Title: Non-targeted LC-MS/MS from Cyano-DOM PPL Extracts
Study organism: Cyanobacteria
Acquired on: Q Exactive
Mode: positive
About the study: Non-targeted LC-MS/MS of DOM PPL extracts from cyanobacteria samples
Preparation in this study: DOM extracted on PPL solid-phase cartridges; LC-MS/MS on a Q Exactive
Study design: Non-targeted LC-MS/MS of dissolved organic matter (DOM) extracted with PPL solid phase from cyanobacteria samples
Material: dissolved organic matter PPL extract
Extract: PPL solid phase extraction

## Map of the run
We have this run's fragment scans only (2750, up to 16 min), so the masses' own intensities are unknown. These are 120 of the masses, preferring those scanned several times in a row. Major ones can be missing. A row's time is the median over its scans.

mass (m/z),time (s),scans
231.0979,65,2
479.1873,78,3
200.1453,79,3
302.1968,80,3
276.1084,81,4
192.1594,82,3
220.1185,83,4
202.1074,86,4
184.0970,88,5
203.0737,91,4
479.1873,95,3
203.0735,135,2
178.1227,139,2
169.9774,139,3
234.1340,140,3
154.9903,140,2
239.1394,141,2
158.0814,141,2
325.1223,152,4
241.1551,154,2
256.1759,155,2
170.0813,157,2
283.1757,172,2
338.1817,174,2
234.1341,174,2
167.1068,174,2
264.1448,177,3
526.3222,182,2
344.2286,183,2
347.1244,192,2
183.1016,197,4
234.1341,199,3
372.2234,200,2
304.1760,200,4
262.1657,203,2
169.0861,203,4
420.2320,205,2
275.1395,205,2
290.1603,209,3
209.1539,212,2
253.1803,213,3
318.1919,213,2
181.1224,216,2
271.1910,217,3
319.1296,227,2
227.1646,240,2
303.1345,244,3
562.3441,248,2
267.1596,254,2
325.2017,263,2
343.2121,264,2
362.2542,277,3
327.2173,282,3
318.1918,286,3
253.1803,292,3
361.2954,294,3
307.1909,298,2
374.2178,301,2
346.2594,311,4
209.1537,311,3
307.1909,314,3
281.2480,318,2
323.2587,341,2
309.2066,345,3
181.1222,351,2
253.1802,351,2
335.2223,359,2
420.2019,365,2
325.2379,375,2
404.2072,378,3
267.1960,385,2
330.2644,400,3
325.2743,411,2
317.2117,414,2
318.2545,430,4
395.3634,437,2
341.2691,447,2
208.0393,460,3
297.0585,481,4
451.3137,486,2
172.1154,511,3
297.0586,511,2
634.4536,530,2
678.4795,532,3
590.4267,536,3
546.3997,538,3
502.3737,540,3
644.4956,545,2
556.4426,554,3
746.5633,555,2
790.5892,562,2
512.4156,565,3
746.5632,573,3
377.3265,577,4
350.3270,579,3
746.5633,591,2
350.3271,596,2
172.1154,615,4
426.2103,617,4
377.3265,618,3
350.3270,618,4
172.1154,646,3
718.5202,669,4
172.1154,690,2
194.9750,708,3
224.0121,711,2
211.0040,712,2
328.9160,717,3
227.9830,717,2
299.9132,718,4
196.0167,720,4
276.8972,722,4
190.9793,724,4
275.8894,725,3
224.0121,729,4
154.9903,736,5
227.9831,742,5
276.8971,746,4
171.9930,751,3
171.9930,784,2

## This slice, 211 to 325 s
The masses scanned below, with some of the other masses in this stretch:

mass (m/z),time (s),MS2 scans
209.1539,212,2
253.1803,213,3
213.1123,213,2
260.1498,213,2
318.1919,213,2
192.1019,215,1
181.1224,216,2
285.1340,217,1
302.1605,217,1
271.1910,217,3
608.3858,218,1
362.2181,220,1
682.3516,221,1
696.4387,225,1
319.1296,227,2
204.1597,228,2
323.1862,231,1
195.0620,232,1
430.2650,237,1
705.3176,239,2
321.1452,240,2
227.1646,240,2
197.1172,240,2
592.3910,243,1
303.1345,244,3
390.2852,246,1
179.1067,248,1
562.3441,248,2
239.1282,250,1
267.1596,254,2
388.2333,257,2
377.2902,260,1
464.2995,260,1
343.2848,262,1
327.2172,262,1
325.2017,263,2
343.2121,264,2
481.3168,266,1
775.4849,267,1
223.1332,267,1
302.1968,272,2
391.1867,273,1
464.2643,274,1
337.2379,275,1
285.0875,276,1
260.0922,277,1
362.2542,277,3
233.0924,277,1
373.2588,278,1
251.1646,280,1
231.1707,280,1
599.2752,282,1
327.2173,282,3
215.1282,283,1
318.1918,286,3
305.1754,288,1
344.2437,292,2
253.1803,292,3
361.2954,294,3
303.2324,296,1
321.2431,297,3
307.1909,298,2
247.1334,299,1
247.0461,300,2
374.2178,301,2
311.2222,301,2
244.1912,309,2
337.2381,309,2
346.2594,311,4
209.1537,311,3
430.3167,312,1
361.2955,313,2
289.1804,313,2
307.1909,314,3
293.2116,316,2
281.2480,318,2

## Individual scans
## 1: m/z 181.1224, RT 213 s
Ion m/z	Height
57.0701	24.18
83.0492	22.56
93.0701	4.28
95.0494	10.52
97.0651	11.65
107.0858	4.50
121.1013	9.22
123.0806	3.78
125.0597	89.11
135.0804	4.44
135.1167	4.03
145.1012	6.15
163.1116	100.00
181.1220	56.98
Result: C11H17O2+; most likely C11H16O2 as [M+H]+. No structure assigned.
Possible structures for C11H16O2 [M+H]+ (probability):
  3-methyl-1-(7-oxabicyclo[2.2.1]heptan-2-yl)but-2-en-1-one, CC(C)=CC(=O)C1CC2CCC1O2, p=0.10
  2,2-dimethyl-5,6,7,8-tetrahydro-3H-chromen-4-one, CC1(C)CC(=O)C2=C(CCCC2)O1, p=0.06
  CC(C)=CC(=O)CC1CCCC1=O (in silico), p=0.03
  none of these, p=0.81
Fragment ions:
  57.0701 C4H9+ (loss of C7H8O2)
  83.0492 C5H7O+ (loss of C6H10O)
  93.0701 C7H9+ (loss of C4H8O2)
  95.0494 C6H7O+ (loss of C5H10O)
  97.0651 C6H9O+ (loss of C5H8O)
  107.0858 C8H11+ (loss of C3H6O2)
  121.1013 C9H13+ (loss of C2H4O2)
  125.0597 C7H9O2+ (loss of C4H8)
  135.0804 C9H11O+ (loss of C2H6O)
  135.1167 C10H15+ (loss of CH2O2)
  145.1012 C11H13+ (loss of 2 H2O)
  163.1116 C11H15O+ (loss of H2O)
  181.1220 precursor

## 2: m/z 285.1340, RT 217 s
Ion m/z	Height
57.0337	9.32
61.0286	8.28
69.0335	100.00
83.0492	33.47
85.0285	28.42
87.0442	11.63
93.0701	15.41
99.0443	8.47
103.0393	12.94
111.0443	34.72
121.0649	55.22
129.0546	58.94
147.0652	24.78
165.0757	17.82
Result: C14H21O6+; most likely C14H20O6 as [M+H]+. No structure assigned.
Possible structures for C14H20O6 [M+H]+ (probability):
  Cc1ccc(C2OCC(O)C(C(O)C(O)CO)O2)cc1, p=0.11
  Cc1ccc(C2OC(CO)C(O)C(C(O)CO)O2)cc1, p=0.09
  OCC(O)C1OCc2ccccc2COC1C(O)CO, p=0.06
  none of these, p=0.74
Fragment ions:
  57.0337 C3H5O+
  61.0286 C2H5O2+
  69.0335 C4H5O+
  83.0492 C5H7O+
  85.0285 C4H5O2+
  87.0442 C4H7O2+ (loss of C10H14O4)
  93.0701 C7H9+ (loss of C7H12O6)
  99.0443 C5H7O2+ (loss of C9H14O4)
  103.0393 C4H7O3+ (loss of C10H14O3)
  111.0443 C6H7O2+ (loss of C8H14O4)
  121.0649 C8H9O+ (loss of C6H12O5)
  129.0546 C6H9O3+ (loss of C8H12O3)
  147.0652 C6H11O4+ (loss of C8H10O2)
  165.0757 C6H13O5+ (loss of C8H8O)

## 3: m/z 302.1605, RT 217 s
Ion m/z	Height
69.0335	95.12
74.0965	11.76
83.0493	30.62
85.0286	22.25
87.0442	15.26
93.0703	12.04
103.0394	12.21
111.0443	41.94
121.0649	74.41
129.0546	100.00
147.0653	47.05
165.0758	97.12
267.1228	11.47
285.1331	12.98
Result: Appears at about the same time as scan 2, and together they fit one molecule, C14H20O6, as [M+H]+ there and [M+NH4]+ here. That would make the ion C14H24NO6+.
Fragment ions:
  69.0335 C4H5O+
  83.0493 C5H7O+
  85.0286 C4H5O2+
  87.0442 C4H7O2+
  93.0703 C7H9+
  103.0394 C4H7O3+ (loss of C10H17NO3)
  111.0443 C6H7O2+ (loss of C8H17NO4)
  121.0649 C8H9O+ (loss of C6H15NO5)
  129.0546 C6H9O3+ (loss of C8H15NO3)
  147.0653 C6H11O4+ (loss of C8H13NO2)
  165.0758 C6H13O5+ (loss of C8H11NO)
  267.1228 C14H19O5+ (loss of H2O + NH3)
  285.1331 C14H21O6+ (loss of NH3)

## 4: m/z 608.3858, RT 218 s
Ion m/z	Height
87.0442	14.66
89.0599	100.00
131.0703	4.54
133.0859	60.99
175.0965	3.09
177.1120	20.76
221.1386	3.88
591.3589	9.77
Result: Tentative: HO-PEG13-OH (C26H54O14, [M+NH4]+), C(COCCOCCOCCO)OCCOCCOCCOCCOCCOCCOCCOCCOCCO, or a close isomer.
Fragment ions:
  87.0442 C4H7O2+
  89.0599 C4H9O2+
  133.0859 C6H13O3+
  177.1120 C8H17O4+
  221.1386 C10H21O5+

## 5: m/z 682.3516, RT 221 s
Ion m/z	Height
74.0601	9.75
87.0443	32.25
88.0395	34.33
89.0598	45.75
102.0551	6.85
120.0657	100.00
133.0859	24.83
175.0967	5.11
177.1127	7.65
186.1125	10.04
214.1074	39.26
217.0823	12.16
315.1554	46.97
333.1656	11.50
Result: C28H52N5O14+; most likely C14H24N2O7 as [2M+NH4]+. No structure assigned. Likely class: Carboxylic acids and derivatives. Another ion of the same compound would help confirm this.
Fragment ions:
  74.0601 C3H8NO+
  87.0443 C4H7O2+
  88.0395 C3H6NO2+
  89.0598 C4H9O2+
  102.0551 C4H8NO2+
  120.0657 C4H10NO3+
  133.0859 C6H13O3+
  175.0967 C8H15O4+
  186.1125 C9H16NO3+
  214.1074 C10H16NO4+
  217.0823 C8H13N2O5+
  315.1554 C14H23N2O6+

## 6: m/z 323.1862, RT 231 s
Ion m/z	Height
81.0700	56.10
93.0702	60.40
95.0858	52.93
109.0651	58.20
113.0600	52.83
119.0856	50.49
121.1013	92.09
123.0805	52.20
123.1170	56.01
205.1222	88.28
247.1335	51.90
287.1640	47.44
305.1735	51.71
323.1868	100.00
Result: C18H27O5+; most likely C18H26O5 as [M+H]+. No structure assigned.
Fragment ions:
  81.0700 C6H9+
  93.0702 C7H9+
  95.0858 C7H11+
  109.0651 C7H9O+
  113.0600 C6H9O2+
  119.0856 C9H11+
  121.1013 C9H13+
  123.0805 C8H11O+
  123.1170 C9H15+
  205.1222 C13H17O2+ (loss of C5H10O3)
  247.1335 C15H19O3+ (loss of C3H8O2)
  287.1640 C18H23O3+ (loss of 2 H2O)
  323.1868 precursor

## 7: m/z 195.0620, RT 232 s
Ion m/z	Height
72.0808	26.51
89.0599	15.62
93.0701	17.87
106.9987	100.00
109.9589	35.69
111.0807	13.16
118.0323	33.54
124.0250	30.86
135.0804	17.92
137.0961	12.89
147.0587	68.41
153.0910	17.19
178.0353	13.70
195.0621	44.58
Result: C6H15N2OS2+; most likely C6H14N2OS2 as [M+H]+. No structure assigned. Likely class: Carboxylic acids and derivatives.
Possible structures for C6H14N2OS2 [M+H]+ (probability):
  CSSCCNC(=O)CCN (in silico), p=0.21
  none of these, p=0.79
Fragment ions:
  72.0808 C4H10N+ (loss of C2H5NOS2)
  106.9987 C3H7S2+ (loss of C3H8N2O)
  118.0323 C4H8NOS+ (loss of C2H7NS)
  124.0250 C3H10NS2+ (loss of C3H5NO)
  147.0587 C5H11N2OS+ (loss of CH4S)
  178.0353 C6H12NOS2+ (loss of NH3)
  195.0621 precursor

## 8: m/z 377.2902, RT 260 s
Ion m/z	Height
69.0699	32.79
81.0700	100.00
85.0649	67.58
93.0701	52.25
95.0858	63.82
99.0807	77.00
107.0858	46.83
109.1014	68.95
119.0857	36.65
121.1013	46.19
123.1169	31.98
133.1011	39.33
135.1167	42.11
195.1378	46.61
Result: Best ion formula, uncertain: C20H41O6+.
Fragment ions:
  69.0699 C5H9+
  81.0700 C6H9+
  85.0649 C5H9O+
  93.0701 C7H9+
  95.0858 C7H11+
  99.0807 C6H11O+
  107.0858 C8H11+
  109.1014 C8H13+
  119.0857 C9H11+
  121.1013 C9H13+
  123.1169 C9H15+
  133.1011 C10H13+
  135.1167 C10H15+
  195.1378 C12H19O2+

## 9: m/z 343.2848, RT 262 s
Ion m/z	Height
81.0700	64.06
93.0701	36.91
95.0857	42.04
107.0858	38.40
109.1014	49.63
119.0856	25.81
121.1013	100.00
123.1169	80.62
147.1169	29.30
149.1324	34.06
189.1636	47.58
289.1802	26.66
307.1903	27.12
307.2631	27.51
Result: C20H39O4+; most likely C20H38O4 as [M+H]+. No structure assigned.
Fragment ions:
  81.0700 C6H9+
  93.0701 C7H9+
  95.0857 C7H11+
  107.0858 C8H11+
  109.1014 C8H13+
  119.0856 C9H11+
  121.1013 C9H13+
  123.1169 C9H15+
  147.1169 C11H15+
  149.1324 C11H17+
  307.2631 C20H35O2+ (loss of 2 H2O)

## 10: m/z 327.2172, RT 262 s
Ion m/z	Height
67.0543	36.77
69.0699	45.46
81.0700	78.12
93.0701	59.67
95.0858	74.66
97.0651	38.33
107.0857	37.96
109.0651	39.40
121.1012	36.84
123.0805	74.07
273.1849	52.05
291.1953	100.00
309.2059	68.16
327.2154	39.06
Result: Ion formula C18H31O5+; adduct and structure open.
Fragment ions:
  67.0543 C5H7+
  69.0699 C5H9+
  81.0700 C6H9+
  93.0701 C7H9+
  95.0858 C7H11+
  97.0651 C6H9O+
  107.0857 C8H11+
  109.0651 C7H9O+
  121.1012 C9H13+
  123.0805 C8H11O+
  273.1849 C18H25O2+ (loss of 3 H2O)
  291.1953 C18H27O3+ (loss of 2 H2O)
  309.2059 C18H29O4+ (loss of H2O)
  327.2154 precursor

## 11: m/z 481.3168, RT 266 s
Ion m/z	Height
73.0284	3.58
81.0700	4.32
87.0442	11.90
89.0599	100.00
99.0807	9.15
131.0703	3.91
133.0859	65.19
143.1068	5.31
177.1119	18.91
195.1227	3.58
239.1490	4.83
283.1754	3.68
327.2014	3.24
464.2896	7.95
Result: Level 4: C27H45O7+.
Fragment ions:
  81.0700 C6H9+
  87.0442 C4H7O2+
  99.0807 C6H11O+
  143.1068 C8H15O2+
  239.1490 C10H23O6+

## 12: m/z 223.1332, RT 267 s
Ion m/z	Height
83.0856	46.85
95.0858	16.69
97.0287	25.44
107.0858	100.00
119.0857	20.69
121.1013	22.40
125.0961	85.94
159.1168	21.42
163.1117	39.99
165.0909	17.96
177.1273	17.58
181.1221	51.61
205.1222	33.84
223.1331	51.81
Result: Ion formula C13H19O3+; adduct and structure open.
Fragment ions:
  83.0856 C6H11+ (loss of C7H8O3)
  95.0858 C7H11+ (loss of C6H8O3)
  97.0287 C5H5O2+ (loss of C8H14O)
  107.0858 C8H11+ (loss of C5H8O3)
  119.0857 C9H11+ (loss of C4H8O3)
  121.1013 C9H13+ (loss of C4H6O3)
  125.0961 C8H13O+ (loss of C5H6O2)
  159.1168 C12H15+ (loss of CH2O2 + H2O)
  163.1117 C11H15O+ (loss of C2H4O2)
  165.0909 C10H13O2+ (loss of C3H6O)
  177.1273 C12H17O+ (loss of CH2O2)
  181.1221 C11H17O2+ (loss of C2H2O)
  205.1222 C13H17O2+ (loss of H2O)
  223.1331 precursor

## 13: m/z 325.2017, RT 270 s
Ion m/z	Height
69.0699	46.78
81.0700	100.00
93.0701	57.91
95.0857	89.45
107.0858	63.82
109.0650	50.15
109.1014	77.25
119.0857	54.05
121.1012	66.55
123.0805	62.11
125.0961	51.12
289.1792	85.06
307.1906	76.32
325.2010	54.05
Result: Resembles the [M+H-H2O]+ spectrum of FA 18:2;O3 (m/z 311.2217); the precursor differs by +O -H2. That gives C18H29O5+. Most simply CH2 oxidized to a carbonyl, position undetermined. The formula is firmer than the structure.
Fragment ions:
  69.0699 C5H9+
  81.0700 C6H9+
  93.0701 C7H9+
  95.0857 C7H11+
  107.0858 C8H11+
  109.0650 C7H9O+
  109.1014 C8H13+
  119.0857 C9H11+
  121.1012 C9H13+
  123.0805 C8H11O+
  125.0961 C8H13O+
  289.1792 C18H25O3+ (loss of 2 H2O)
  307.1906 C18H27O4+ (loss of H2O)
  325.2010 precursor

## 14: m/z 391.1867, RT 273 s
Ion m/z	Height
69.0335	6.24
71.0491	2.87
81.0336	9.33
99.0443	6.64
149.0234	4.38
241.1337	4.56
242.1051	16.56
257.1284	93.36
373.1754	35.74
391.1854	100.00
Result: C20H27N2O6+; most likely C20H26N2O6 as [M+H]+. No structure assigned.
Fragment ions:
  69.0335 C4H5O+
  81.0336 C5H5O+
  99.0443 C5H7O2+
  149.0234 C8H5O3+
  241.1337 C15H17N2O+ (loss of C5H10O5)
  242.1051 C14H14N2O2+•
  257.1284 C15H17N2O2+ (loss of C5H10O4)
  373.1754 C20H25N2O5+ (loss of H2O)
  391.1854 precursor

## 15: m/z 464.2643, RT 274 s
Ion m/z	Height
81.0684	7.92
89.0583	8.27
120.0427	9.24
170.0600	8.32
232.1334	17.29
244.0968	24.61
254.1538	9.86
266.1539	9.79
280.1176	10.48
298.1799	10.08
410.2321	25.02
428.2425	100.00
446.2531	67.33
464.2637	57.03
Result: Ion formula C25H38NO7+; adduct and structure open.
Fragment ions:
  170.0600 C11H8NO+
  232.1334 C14H18NO2+
  244.0968 C14H14NO3+
  254.1538 C17H20NO+
  280.1176 C14H18NO5+ (loss of C11H20O2)
  298.1799 C19H24NO2+ (loss of C6H14O5)
  410.2321 C25H32NO4+ (loss of 3 H2O)
  428.2425 C25H34NO5+ (loss of 2 H2O)
  446.2531 C25H36NO6+ (loss of H2O)
  464.2637 precursor

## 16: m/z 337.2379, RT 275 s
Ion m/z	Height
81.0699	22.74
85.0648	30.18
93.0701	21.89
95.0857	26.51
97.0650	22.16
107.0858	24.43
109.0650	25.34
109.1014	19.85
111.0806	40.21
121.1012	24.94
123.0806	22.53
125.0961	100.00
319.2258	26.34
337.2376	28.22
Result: Ion formula C20H33O4+; adduct and structure open.
Fragment ions:
  81.0699 C6H9+
  85.0648 C5H9O+
  93.0701 C7H9+
  95.0857 C7H11+
  97.0650 C6H9O+
  107.0858 C8H11+
  109.0650 C7H9O+
  109.1014 C8H13+
  111.0806 C7H11O+
  121.1012 C9H13+
  123.0806 C8H11O+
  125.0961 C8H13O+
  319.2258 C20H31O3+ (loss of H2O)
  337.2376 precursor

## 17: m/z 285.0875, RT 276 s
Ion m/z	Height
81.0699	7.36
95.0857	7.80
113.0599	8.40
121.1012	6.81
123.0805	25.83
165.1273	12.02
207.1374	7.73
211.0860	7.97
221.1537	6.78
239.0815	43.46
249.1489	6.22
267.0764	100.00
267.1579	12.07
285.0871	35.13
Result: C15H13N2O4+; most likely C15H12N2O4 as [M+H]+. No structure assigned.
Fragment ions:
  211.0860 C13H11N2O+ (loss of C2H2O3)
  239.0815 C14H11N2O2+ (loss of CH2O2)
  267.0764 C15H11N2O3+ (loss of H2O)
  285.0871 precursor

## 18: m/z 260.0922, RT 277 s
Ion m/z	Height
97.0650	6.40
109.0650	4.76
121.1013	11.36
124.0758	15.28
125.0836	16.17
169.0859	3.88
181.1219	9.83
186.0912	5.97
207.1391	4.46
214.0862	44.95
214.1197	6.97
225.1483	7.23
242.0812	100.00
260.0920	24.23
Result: C14H14NO4+; most likely C14H13NO4 as [M+H]+. No structure assigned.
Fragment ions:
  97.0650 C6H9O+ (loss of C8H5NO3)
  109.0650 C7H9O+ (loss of C7H5NO3)
  124.0758 C7H10NO+ (loss of C7H4O3)
  186.0912 C12H12NO+ (loss of C2H2O3)
  214.0862 C13H12NO2+ (loss of CH2O2)
  242.0812 C14H12NO3+ (loss of H2O)
  260.0920 precursor

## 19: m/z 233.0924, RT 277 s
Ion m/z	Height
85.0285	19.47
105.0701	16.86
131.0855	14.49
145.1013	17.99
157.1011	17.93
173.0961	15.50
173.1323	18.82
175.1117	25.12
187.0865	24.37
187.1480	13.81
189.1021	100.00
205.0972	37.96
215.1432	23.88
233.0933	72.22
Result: C12H13N2O3+; most likely C12H12N2O3 as [M+H]+. No structure assigned.
Fragment ions:
  85.0285 C4H5O2+ (loss of C8H8N2O)
  105.0701 C8H9+ (loss of C4H4N2O3)
  131.0855 C10H11+ (loss of C2H2N2O3)
  145.1013 C11H13+ (loss of CN2O3)
  187.0865 C11H11N2O+ (loss of CH2O2)
  189.1021 C11H13N2O+ (loss of CO2)
  205.0972 C11H13N2O2+ (loss of CO)
  233.0933 precursor

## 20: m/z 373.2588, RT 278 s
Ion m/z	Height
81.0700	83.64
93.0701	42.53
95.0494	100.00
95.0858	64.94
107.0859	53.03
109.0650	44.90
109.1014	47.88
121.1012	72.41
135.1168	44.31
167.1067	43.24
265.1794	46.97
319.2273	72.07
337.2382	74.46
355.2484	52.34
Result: C20H37O6+; most likely C20H36O6 as [M+H]+. No structure assigned.
Fragment ions:
  81.0700 C6H9+
  93.0701 C7H9+
  95.0494 C6H7O+
  95.0858 C7H11+
  107.0859 C8H11+
  109.0650 C7H9O+
  109.1014 C8H13+
  121.1012 C9H13+
  135.1168 C10H15+
  167.1067 C10H15O2+
  319.2273 C20H31O3+ (loss of 3 H2O)
  337.2382 C20H33O4+ (loss of 2 H2O)
  355.2484 C20H35O5+ (loss of H2O)

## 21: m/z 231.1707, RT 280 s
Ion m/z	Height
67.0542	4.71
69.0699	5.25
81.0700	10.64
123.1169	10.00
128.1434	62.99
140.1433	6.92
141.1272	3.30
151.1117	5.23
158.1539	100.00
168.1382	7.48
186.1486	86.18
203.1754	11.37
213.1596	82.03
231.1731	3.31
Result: C11H23N2O3+; most likely C11H22N2O3 as [M+H]+. No structure assigned.
Fragment ions:
  67.0542 C5H7+ (loss of C6H16N2O3)
  69.0699 C5H9+ (loss of C6H14N2O3)
  81.0700 C6H9+ (loss of C5H14N2O3)
  123.1169 C9H15+ (loss of C2H8N2O3)
  128.1434 C8H18N+ (loss of C3H5NO3)
  140.1433 C9H18N+ (loss of C2H5NO3)
  151.1117 C10H15O+
  158.1539 C9H20NO+ (loss of C2H3NO2)
  168.1382 C10H18NO+ (loss of CH5NO2)
  186.1486 C10H20NO2+ (loss of CH3NO)
  203.1754 C10H23N2O2+ (loss of CO)
  213.1596 C11H21N2O2+ (loss of H2O)
  231.1731 precursor

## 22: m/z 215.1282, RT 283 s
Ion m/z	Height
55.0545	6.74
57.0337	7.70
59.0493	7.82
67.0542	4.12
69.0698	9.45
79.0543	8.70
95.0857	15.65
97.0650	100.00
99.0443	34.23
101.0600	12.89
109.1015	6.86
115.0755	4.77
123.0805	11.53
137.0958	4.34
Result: C11H19O4+; most likely C11H18O4 as [M+H]+. No structure assigned.
Fragment ions:
  55.0545 C4H7+ (loss of C7H12O4)
  57.0337 C3H5O+ (loss of C8H14O3)
  59.0493 C3H7O+ (loss of C8H12O3)
  67.0542 C5H7+ (loss of C6H12O4)
  69.0698 C5H9+ (loss of C6H10O4)
  79.0543 C6H7+ (loss of C5H12O4)
  95.0857 C7H11+ (loss of C4H8O4)
  97.0650 C6H9O+ (loss of C5H10O3)
  99.0443 C5H7O2+ (loss of C6H12O2)
  101.0600 C5H9O2+ (loss of C6H10O2)
  109.1015 C8H13+ (loss of C3H6O4)
  115.0755 C6H11O2+ (loss of C5H8O2)
  123.0805 C8H11O+ (loss of C3H8O3)
  137.0958 C9H13O+ (loss of C2H6O3)

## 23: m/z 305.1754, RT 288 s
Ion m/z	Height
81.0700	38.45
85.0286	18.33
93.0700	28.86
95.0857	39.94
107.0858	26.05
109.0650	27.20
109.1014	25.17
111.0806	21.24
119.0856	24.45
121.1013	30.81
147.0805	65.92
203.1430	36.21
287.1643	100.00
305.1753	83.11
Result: Ion formula C18H25O4+; adduct and structure open.
Fragment ions:
  81.0700 C6H9+
  85.0286 C4H5O2+
  93.0700 C7H9+
  95.0857 C7H11+
  107.0858 C8H11+ (loss of C10H14O4)
  109.0650 C7H9O+ (loss of C11H16O3)
  109.1014 C8H13+ (loss of C10H12O4)
  111.0806 C7H11O+ (loss of C11H14O3)
  119.0856 C9H11+ (loss of C9H14O4)
  121.1013 C9H13+ (loss of C9H12O4)
  147.0805 C10H11O+ (loss of C8H14O3)
  203.1430 C14H19O+ (loss of C4H6O3)
  287.1643 C18H23O3+ (loss of H2O)
  305.1753 precursor

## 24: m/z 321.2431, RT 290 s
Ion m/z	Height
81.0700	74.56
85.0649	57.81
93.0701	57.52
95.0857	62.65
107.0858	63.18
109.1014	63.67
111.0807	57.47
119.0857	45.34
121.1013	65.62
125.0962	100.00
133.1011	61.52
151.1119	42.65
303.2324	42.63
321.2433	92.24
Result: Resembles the [M+H]+ spectrum of FA 18:4 (m/z 277.2162); the precursor differs by +C2H4O. Formula C20H32O3, [M+H]+. The link is tentative.
Fragment ions:
  81.0700 C6H9+
  85.0649 C5H9O+
  93.0701 C7H9+
  95.0857 C7H11+
  107.0858 C8H11+
  109.1014 C8H13+
  111.0807 C7H11O+
  119.0857 C9H11+
  121.1013 C9H13+
  125.0962 C8H13O+ (loss of C12H20O2)
  133.1011 C10H13+ (loss of C10H20O3)
  151.1119 C10H15O+ (loss of C10H18O2)
  303.2324 C20H31O2+ (loss of H2O)
  321.2433 precursor

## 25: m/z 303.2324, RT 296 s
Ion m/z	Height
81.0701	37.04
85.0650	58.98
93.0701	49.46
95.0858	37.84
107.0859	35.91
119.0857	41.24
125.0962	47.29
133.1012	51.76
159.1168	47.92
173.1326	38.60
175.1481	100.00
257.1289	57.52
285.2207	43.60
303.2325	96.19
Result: Ion formula C20H31O2+; adduct and structure open.
Fragment ions:
  81.0701 C6H9+
  85.0650 C5H9O+
  93.0701 C7H9+
  95.0858 C7H11+
  107.0859 C8H11+ (loss of C12H20O2)
  119.0857 C9H11+ (loss of C11H20O2)
  125.0962 C8H13O+ (loss of C12H18O)
  133.1012 C10H13+ (loss of C10H18O2)
  159.1168 C12H15+ (loss of C8H16O2)
  173.1326 C13H17+ (loss of C7H14O2)
  175.1481 C13H19+ (loss of C7H12O2)
  285.2207 C20H29O+ (loss of H2O)
  303.2325 precursor

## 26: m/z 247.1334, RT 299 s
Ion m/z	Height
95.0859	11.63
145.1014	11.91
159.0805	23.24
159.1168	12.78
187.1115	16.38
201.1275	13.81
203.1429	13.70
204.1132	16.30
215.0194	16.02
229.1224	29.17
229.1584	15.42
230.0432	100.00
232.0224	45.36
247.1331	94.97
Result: Ion formula C15H19O3+; adduct and structure open.

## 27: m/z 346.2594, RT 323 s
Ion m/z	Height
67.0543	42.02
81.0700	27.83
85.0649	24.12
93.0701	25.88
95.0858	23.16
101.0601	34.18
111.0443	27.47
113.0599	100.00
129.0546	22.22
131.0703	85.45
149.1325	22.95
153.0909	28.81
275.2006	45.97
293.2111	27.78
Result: Tentatively the lipid FA 18:2;O3 (C18H32O5, [M+NH4]+).
Fragment ions:
  67.0543 C5H7+
  81.0700 C6H9+
  85.0649 C5H9O+
  93.0701 C7H9+
  95.0858 C7H11+
  101.0601 C5H9O2+
  111.0443 C6H7O2+
  113.0599 C6H9O2+
  129.0546 C6H9O3+
  131.0703 C6H11O3+
  149.1325 C11H17+
  153.0909 C9H13O2+
  275.2006 C18H27O2+
  293.2111 C18H29O3+ (loss of 2 H2O + NH3)

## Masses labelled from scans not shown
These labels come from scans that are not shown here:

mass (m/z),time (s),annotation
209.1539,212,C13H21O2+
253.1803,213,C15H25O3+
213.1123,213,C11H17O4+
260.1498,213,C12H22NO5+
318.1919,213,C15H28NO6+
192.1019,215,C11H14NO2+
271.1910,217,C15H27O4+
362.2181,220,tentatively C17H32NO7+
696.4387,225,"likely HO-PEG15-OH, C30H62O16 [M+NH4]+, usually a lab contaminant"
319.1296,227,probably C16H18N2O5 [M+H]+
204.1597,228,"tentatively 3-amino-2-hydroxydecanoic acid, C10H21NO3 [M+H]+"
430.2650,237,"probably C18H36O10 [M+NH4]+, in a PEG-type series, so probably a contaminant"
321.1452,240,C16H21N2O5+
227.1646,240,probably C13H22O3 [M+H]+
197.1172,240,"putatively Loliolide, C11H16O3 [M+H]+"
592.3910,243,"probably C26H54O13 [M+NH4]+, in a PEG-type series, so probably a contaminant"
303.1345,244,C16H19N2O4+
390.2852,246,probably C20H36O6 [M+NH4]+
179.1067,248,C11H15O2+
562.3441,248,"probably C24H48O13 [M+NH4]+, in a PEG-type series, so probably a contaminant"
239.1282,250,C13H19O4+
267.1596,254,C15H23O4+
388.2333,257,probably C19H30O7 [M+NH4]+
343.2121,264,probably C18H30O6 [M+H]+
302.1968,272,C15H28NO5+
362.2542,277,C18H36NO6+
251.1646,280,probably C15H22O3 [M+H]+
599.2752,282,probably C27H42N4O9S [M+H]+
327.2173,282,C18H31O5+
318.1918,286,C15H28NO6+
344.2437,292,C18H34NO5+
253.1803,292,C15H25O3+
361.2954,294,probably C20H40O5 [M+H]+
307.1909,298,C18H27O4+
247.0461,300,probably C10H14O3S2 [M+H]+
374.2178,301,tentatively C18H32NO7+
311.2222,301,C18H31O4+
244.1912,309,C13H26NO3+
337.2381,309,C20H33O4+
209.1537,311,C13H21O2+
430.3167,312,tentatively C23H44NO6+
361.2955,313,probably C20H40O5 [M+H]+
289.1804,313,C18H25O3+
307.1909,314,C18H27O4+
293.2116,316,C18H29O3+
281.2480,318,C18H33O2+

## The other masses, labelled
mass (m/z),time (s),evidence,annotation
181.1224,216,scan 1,probably C11H16O2 [M+H]+
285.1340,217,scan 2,probably C14H20O6 [M+H]+
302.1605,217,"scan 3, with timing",probably [M+NH4]+ of the molecule that gives 285.1340 (C14H20O6)
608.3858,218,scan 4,"tentatively HO-PEG13-OH or an isomer, C26H54O14 [M+NH4]+, usually a lab contaminant"
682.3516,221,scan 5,probably C14H24N2O7 [2M+NH4]+
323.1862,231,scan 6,probably C18H26O5 [M+H]+
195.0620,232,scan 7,probably C6H14N2OS2 [M+H]+
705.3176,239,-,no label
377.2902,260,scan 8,tentatively C20H41O6+
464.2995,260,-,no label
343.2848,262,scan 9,probably C20H38O4 [M+H]+
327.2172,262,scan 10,C18H31O5+
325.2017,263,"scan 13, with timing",probably [M+H-H2O]+ of the molecule that gives 343.2121 (C18H30O6)
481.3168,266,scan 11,"C27H45O7+, in a PEG-type series, so probably a contaminant"
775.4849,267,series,"likely an ethoxylated polymer, in a series with steps of C2H4O"
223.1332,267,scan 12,C13H19O3+
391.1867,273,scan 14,probably C20H26N2O6 [M+H]+
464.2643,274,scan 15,C25H38NO7+
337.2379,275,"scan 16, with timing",probably [M+H-2H2O]+ of the molecule that gives 373.2588 (C20H36O6)
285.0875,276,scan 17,probably C15H12N2O4 [M+H]+
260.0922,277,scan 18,probably C14H13NO4 [M+H]+
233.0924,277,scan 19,probably C12H12N2O3 [M+H]+
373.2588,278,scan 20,probably C20H36O6 [M+H]+
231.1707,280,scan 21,probably C11H22N2O3 [M+H]+
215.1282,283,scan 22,probably C11H18O4 [M+H]+
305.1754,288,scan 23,C18H25O4+
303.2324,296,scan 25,C20H31O2+
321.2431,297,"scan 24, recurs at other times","probably C20H32O3 [M+H]+ (perhaps background, or a peak's tail)"
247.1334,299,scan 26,probably C15H19O3+
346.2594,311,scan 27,"tentatively FA 18:2;O3, C18H32O5 [M+NH4]+"

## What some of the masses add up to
- At 217 s, 2 masses probably come from one molecule, C14H20O6: 285.1340 [M+H]+ and 302.1605 [M+NH4]+.
- At 264 s, 2 masses probably come from one molecule, C18H30O6: 343.2121 [M+H]+ and 325.2017 [M+H-H2O]+.
- At 278 s, 2 masses probably come from one molecule, C20H36O6: 373.2588 [M+H]+ and 337.2379 [M+H-2H2O]+.